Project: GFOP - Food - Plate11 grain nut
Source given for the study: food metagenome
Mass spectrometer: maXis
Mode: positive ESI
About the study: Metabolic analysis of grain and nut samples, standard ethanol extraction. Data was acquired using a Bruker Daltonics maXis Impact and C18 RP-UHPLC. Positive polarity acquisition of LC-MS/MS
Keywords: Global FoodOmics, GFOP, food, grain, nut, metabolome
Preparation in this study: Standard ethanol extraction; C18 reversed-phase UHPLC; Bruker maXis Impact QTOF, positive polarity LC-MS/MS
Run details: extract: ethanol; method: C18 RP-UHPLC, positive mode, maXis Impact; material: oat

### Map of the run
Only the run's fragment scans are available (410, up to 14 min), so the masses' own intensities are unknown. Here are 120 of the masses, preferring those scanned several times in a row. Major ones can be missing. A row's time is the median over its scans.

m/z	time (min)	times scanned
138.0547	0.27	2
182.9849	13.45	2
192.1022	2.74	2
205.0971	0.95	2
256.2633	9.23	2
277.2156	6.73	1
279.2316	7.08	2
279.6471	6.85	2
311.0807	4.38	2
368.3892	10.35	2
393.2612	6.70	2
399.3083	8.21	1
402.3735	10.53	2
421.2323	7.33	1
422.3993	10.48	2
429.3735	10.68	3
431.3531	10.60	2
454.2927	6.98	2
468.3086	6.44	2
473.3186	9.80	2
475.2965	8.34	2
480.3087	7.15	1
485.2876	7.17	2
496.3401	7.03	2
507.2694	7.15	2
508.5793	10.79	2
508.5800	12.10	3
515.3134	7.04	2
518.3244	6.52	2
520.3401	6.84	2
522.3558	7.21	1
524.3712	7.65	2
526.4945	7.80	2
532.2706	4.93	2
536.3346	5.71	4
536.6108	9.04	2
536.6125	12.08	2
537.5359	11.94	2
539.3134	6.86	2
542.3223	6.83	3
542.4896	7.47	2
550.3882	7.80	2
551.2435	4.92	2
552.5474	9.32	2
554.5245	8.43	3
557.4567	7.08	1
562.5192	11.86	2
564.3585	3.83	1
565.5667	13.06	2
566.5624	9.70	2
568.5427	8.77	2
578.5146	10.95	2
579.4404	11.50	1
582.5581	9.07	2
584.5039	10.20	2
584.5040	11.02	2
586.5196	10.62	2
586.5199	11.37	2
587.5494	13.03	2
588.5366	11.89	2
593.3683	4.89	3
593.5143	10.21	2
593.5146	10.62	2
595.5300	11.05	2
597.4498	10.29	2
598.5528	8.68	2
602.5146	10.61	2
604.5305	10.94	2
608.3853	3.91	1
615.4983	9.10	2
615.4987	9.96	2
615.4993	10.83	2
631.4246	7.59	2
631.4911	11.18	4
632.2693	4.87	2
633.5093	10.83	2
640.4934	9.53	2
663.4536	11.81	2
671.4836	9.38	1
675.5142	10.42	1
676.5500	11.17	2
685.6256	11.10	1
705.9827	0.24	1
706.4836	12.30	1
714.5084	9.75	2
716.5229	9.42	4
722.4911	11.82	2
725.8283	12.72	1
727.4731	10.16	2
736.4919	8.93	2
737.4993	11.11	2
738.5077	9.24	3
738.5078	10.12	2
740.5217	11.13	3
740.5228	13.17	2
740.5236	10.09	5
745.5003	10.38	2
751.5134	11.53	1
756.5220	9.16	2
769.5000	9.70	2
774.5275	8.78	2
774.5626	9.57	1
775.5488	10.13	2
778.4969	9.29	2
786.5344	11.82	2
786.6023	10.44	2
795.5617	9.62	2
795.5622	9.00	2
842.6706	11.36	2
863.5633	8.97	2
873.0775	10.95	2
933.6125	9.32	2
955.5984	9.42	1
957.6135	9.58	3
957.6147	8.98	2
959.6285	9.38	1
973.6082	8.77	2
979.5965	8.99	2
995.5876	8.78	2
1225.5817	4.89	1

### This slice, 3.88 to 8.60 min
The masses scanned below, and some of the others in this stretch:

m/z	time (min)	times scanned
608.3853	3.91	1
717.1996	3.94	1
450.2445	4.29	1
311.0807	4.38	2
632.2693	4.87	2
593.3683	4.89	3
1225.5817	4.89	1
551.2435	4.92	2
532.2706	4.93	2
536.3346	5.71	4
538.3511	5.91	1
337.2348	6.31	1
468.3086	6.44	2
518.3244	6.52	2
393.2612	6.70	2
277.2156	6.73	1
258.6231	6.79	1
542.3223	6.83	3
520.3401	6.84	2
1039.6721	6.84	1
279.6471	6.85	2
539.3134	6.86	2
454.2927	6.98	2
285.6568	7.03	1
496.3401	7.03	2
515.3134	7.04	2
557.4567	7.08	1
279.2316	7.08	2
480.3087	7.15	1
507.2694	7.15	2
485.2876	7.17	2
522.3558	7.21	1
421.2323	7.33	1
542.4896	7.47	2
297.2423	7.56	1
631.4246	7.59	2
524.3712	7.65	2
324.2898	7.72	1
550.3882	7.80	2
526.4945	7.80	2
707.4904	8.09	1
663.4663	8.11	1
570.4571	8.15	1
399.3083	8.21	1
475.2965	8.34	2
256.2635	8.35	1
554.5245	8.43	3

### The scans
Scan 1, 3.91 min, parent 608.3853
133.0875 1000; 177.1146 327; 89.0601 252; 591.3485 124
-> Tentative composition C26H58NO14+.

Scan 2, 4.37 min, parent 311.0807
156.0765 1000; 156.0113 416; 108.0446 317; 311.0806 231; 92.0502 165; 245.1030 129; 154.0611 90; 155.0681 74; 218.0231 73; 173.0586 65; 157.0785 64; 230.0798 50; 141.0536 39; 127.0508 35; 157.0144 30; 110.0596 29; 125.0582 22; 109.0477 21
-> Likely Sulfadimethoxine, COc1cc(NS(=O)(=O)c2ccc(N)cc2)nc(OC)n1 (C12H14N4O4S, [M+H]+). Likely class: Benzene and substituted derivatives.
Structure candidates for C12H14N4O4S [M+H]+, most likely first: Sulfadimethoxine, COc1cc(NS(=O)(=O)c2ccc(N)cc2)nc(OC)n1, p=0.79; sulphamoprine, COc1cc(OC)nc(NS(=O)(=O)c2ccc(N)cc2)n1, p=0.09; Sulfadoxine, COc1ncnc(NS(=O)(=O)c2ccc(N)cc2)c1OC, p=0.05; other, p=0.07
Peaks: 92.0502 C6H6N+ (piece *c1ccc(N)cc1); 108.0446 C6H6NO+; 154.0611 C6H8N3O2+ (piece *Nc1cc(OC)nc(OC)n1); 156.0113 C6H6NO2S+ (piece *S(=O)(=O)c1ccc(N)cc1); 156.0765 C6H10N3O2+ (piece *Nc1cc(OC)nc(OC)n1); 218.0231 C6H8N3O4S+ (piece *S(=O)(=O)Nc1cc(OC)nc(OC)n1); 245.1030 C12H13N4O2+ (loss of H2O2S); 311.0806 C12H15N4O4S+ (precursor)

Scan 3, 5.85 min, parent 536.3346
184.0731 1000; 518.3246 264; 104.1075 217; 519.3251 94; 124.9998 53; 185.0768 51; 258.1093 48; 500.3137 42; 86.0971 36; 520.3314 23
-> Ion C26H51NO8P+, likely [M+H]+ of C26H50NO8P; structure open. Likely class: Glycerophospholipids.
Peaks: 104.1075 C5H14NO+; 124.9998 C2H6O4P+; 184.0731 C5H15NO4P+; 500.3137 C26H47NO6P+ (loss of 2 H2O); 518.3246 C26H49NO7P+ (loss of H2O)

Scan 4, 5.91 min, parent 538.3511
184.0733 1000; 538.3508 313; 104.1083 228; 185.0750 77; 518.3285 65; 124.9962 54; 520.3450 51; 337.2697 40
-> Likely the lipid LPC 18:1;O (C26H52NO8P, [M+H]+). This scan alone may not settle the call.
Peaks: 184.0733 C5H15NO4P+; 538.3508 C26H53NO8P+ (precursor)

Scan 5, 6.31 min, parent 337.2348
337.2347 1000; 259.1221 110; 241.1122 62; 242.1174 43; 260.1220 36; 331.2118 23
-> Composition C18H34NaO4+; not identified further. This ion alone may not settle the call.

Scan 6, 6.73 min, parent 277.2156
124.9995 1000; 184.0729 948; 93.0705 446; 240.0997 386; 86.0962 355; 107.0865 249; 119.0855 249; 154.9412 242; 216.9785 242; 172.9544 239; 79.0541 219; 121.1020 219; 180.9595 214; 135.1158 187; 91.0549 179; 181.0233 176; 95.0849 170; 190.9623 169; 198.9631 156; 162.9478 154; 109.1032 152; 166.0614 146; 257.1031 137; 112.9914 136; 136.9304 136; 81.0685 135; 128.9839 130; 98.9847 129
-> Low-mass fragments fit 121.1020 C9H13+, 119.0855 C9H11+, 93.0705 C7H9+, 91.0549 C7H7+, 86.0962 C5H12N+, 79.0541 C6H7+. Possible markers: 91.0549 (benzyl or tropylium).

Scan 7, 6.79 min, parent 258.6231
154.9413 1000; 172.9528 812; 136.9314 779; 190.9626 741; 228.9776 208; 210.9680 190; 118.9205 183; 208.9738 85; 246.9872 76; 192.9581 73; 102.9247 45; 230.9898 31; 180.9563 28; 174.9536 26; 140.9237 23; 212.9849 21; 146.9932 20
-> Reads as inorganic or metal-containing ion.

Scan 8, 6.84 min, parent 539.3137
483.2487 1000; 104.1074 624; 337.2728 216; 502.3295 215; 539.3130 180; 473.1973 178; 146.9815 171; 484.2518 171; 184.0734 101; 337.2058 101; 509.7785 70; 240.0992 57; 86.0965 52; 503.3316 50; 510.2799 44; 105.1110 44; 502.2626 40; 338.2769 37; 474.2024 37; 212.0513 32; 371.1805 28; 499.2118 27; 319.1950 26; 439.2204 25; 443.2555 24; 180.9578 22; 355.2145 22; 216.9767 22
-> Low-mass fragments fit 104.1074 C5H14NO+, 86.0965 C5H12N+. Possible markers: 104.1074 (choline).

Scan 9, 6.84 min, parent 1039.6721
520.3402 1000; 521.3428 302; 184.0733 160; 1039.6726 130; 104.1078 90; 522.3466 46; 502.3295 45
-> Tentative composition C52H101N2O14P2+. Much of the strong signal is not assigned to this ion.

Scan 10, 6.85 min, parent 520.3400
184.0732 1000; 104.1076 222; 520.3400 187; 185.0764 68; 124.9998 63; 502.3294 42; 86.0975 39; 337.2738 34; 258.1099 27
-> Fragments are those of a lysophosphatidylcholine. Mass fits LPC 18:2, C26H50NO7P, as [M+H]+. Double-bond position and branching are not determined.
Peaks: 104.1076 C5H14NO+; 124.9998 C2H6O4P+; 184.0732 C5H15NO4P+; 502.3294 C26H49NO6P+ (loss of H2O); 520.3400 C26H51NO7P+ (precursor)

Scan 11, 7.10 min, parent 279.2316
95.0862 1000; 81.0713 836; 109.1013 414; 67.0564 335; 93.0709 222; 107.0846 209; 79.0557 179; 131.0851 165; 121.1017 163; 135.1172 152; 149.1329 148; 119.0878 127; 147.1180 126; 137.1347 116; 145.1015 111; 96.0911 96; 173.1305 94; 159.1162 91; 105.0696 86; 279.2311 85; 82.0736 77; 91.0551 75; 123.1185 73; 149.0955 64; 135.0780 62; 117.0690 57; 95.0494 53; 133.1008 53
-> Composition C18H31O2+; not identified further. Likely class: Fatty Acyls. This scan alone may not settle the call.
Peaks: 91.0551 C7H7+; 93.0709 C7H9+; 95.0494 C6H7O+; 95.0862 C7H11+; 105.0696 C8H9+; 109.1013 C8H13+; 121.1017 C9H13+; 131.0851 C10H11+; 133.1008 C10H13+; 135.1172 C10H15+; 145.1015 C11H13+; 147.1180 C11H15+; 149.0955 C10H13O+; 149.1329 C11H17+; 279.2311 C18H31O2+ (precursor)

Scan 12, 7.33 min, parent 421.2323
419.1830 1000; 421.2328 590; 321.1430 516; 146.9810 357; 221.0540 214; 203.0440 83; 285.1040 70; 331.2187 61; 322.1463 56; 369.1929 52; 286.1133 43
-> Composition C18H39NaO7P+; not identified further. This scan alone may not settle the call.

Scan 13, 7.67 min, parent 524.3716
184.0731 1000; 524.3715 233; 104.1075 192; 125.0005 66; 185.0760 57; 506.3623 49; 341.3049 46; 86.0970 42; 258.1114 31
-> lysophosphatidylcholine; LPC 18:0; C26H54NO7P; [M+H]+. Branching and the place of the chain on the backbone are not determined.
Peaks: 86.0970 C5H12N+; 104.1075 C5H14NO+; 125.0005 C2H6O4P+; 184.0731 C5H15NO4P+; 341.3049 C21H41O3+; 506.3623 C26H53NO6P+ (loss of H2O); 524.3715 C26H55NO7P+ (precursor)

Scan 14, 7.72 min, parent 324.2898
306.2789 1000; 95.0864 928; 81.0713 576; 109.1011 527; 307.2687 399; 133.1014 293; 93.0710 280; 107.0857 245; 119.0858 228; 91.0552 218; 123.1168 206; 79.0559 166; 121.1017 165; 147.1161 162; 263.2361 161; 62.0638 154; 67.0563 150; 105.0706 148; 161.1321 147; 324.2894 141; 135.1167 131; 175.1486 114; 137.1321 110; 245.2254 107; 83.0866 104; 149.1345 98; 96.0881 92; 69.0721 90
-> Ion C20H38NO2+, likely [M+H]+ of C20H37NO2; structure open.
Peaks: 83.0866 C6H11+; 91.0552 C7H7+; 93.0710 C7H9+; 95.0864 C7H11+; 105.0706 C8H9+; 107.0857 C8H11+; 109.1011 C8H13+; 119.0858 C9H11+; 121.1017 C9H13+; 123.1168 C9H15+; 133.1014 C10H13+; 135.1167 C10H15+; 137.1321 C10H17+; 161.1321 C12H17+; 175.1486 C13H19+; 306.2789 C20H36NO+ (loss of H2O); 324.2894 C20H38NO2+ (precursor)

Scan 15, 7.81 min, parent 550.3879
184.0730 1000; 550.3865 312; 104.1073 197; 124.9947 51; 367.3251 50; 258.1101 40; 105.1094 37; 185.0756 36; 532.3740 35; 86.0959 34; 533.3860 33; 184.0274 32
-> lysophosphatidylcholine; LPC 20:1; C28H56NO7P; [M+H]+.
Peaks: 104.1073 C5H14NO+; 184.0730 C5H15NO4P+; 550.3865 C28H57NO7P+ (precursor)

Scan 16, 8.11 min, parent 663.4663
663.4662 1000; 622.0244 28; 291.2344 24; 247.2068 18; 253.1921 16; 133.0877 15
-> Tentative composition C33H68NaO11+. This ion alone may not settle the call.

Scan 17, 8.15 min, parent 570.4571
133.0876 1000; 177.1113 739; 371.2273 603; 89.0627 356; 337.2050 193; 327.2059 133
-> Tentative composition C29H64NO9+. This scan alone may not settle the call.

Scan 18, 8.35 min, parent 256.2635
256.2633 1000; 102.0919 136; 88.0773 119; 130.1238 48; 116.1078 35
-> [M+H]+ of C16H33NO; a weak lead is amylamine-C11:0, CCCCCCCCCCC(=O)NCCCCC or something close to it. Likely class: Fatty Acyls. This scan alone may not settle the call.
Peaks: 102.0919 C5H12NO+; 116.1078 C6H14NO+; 130.1238 C7H16NO+; 256.2633 C16H34NO+ (precursor)

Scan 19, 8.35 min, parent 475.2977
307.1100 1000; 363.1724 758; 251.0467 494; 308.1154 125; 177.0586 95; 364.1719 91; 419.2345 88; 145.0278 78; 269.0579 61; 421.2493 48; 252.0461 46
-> Ion C28H44O4P+, likely [M+H]+ of C28H43O4P; structure open. Likely class: Organic phosphoric acids and derivatives.
Peaks: 251.0467 C12H12O4P+; 307.1100 C16H20O4P+; 363.1724 C20H28O4P+; 419.2345 C24H36O4P+ (loss of C4H8)

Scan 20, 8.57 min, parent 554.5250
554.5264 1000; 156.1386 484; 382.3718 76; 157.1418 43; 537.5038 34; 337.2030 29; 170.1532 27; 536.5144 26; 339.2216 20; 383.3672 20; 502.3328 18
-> Low-mass fragments fit 156.1386 C9H18NO+. Tentative formulas, best first: C33H68N3O3+ 0.11.

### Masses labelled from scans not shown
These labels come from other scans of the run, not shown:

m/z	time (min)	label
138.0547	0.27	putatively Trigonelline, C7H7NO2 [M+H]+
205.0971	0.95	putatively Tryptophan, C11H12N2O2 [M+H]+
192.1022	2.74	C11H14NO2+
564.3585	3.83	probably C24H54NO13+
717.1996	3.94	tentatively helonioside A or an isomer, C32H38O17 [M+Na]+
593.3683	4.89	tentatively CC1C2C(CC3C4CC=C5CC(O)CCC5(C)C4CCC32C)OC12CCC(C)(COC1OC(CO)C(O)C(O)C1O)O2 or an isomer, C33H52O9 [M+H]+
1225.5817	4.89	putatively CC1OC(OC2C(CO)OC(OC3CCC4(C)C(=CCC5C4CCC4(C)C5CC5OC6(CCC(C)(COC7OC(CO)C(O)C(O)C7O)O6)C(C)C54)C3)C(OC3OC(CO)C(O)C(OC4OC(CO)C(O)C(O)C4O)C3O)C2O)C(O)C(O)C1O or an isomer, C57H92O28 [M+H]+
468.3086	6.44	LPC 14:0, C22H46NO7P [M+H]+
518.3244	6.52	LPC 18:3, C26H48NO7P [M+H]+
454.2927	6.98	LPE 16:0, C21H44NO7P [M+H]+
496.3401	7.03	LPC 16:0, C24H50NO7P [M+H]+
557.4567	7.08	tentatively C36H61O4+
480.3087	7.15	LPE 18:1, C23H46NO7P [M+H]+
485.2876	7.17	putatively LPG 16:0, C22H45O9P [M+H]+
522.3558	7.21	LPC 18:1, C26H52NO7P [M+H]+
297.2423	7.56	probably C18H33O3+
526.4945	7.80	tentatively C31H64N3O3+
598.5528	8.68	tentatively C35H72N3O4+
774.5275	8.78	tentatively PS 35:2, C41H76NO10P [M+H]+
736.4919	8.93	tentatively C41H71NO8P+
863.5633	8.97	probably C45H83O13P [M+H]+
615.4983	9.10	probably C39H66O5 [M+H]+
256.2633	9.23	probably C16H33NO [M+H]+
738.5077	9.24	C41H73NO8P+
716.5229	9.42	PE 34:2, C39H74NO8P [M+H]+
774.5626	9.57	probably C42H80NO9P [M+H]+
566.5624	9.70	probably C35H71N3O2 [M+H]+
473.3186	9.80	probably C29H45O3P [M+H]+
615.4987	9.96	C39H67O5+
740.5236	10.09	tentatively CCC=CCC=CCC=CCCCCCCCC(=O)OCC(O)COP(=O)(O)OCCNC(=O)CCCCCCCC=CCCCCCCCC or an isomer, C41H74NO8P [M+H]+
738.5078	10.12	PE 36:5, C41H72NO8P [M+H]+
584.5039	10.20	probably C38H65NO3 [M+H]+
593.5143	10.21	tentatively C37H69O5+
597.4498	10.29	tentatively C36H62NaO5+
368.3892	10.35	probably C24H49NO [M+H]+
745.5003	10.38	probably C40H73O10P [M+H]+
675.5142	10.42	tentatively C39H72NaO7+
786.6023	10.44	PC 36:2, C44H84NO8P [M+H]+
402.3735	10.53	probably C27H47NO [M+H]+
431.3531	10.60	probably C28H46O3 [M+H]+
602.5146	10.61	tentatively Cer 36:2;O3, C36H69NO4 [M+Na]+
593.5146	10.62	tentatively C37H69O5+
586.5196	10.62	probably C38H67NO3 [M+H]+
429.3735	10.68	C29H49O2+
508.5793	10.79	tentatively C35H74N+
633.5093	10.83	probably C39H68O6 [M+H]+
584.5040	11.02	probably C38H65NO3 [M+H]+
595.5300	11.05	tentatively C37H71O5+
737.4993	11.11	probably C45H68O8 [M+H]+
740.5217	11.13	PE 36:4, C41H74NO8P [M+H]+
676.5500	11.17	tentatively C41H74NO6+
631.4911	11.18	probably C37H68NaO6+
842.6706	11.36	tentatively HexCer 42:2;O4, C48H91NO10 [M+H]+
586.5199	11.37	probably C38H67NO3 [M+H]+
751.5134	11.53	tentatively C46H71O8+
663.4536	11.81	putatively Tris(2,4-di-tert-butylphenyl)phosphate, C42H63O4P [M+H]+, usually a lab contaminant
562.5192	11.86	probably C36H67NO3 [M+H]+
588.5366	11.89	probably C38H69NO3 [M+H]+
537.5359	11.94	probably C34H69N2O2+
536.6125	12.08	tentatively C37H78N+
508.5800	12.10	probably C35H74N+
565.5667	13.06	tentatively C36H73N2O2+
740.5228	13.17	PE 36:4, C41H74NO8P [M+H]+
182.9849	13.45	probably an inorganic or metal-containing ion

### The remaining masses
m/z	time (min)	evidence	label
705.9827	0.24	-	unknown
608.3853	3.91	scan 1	tentatively C26H58NO14+
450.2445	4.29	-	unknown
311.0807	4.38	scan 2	likely Sulfadimethoxine, C12H14N4O4S [M+H]+, often an added standard
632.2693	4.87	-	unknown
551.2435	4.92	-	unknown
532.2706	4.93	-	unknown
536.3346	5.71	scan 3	probably C26H50NO8P [M+H]+
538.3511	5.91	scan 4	likely LPC 18:1;O, C26H52NO8P [M+H]+
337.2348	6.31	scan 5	probably C18H34NaO4+
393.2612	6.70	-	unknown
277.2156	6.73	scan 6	unknown
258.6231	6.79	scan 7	probably an inorganic or metal-containing ion
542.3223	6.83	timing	probably [M+Na]+ of the molecule that gives 520.3401 (LPC 18:2)
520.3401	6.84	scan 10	LPC 18:2, C26H50NO7P [M+H]+
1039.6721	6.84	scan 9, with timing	probably [2M+H]+ of the molecule that gives 520.3401 (LPC 18:2)
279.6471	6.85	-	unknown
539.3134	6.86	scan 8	unknown
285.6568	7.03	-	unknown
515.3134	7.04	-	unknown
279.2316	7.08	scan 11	probably C18H31O2+
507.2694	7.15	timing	probably [M+Na]+ of the molecule that gives 485.2876 (putatively LPG 16:0)
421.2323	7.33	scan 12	probably C18H39NaO7P+
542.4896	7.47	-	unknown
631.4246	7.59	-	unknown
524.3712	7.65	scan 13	LPC 18:0, C26H54NO7P [M+H]+
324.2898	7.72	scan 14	probably C20H37NO2 [M+H]+
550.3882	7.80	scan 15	LPC 20:1, C28H56NO7P [M+H]+
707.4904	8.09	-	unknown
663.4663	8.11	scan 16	tentatively C33H68NaO11+
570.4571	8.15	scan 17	tentatively C29H64NO9+
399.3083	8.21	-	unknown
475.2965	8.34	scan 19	probably C28H43O4P [M+H]+
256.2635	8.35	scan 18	tentatively amylamine-C11:0 or an isomer, C16H33NO [M+H]+
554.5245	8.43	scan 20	unknown
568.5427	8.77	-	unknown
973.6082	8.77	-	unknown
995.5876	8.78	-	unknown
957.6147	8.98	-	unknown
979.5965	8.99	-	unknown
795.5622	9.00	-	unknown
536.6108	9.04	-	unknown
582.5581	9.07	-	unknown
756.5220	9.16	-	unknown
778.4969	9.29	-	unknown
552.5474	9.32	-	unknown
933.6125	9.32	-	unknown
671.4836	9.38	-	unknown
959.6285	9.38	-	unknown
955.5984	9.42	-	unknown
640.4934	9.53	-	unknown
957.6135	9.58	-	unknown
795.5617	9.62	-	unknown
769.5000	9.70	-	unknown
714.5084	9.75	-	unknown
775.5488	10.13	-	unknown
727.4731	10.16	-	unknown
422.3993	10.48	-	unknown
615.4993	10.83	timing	probably [M+H-H2O]+ of the molecule that gives 633.5093 (C39H68O6)
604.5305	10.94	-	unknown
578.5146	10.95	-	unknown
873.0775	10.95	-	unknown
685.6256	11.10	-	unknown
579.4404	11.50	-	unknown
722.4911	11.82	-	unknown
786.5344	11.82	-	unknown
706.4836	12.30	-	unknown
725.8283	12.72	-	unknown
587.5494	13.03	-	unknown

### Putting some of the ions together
- At 6.84 min, 3 masses probably come from one molecule, LPC 18:2 (C26H50NO7P): 520.3401 [M+H]+, 542.3223 [M+Na]+ and 1039.6721 [2M+H]+.
- At 7.17 min, 2 masses probably come from one molecule, putatively LPG 16:0 (C22H45O9P): 485.2876 [M+H]+ and 507.2694 [M+Na]+.
- At 10.83 min, 2 masses probably come from one molecule, C39H68O6: 633.5093 [M+H]+ and 615.4993 [M+H-H2O]+.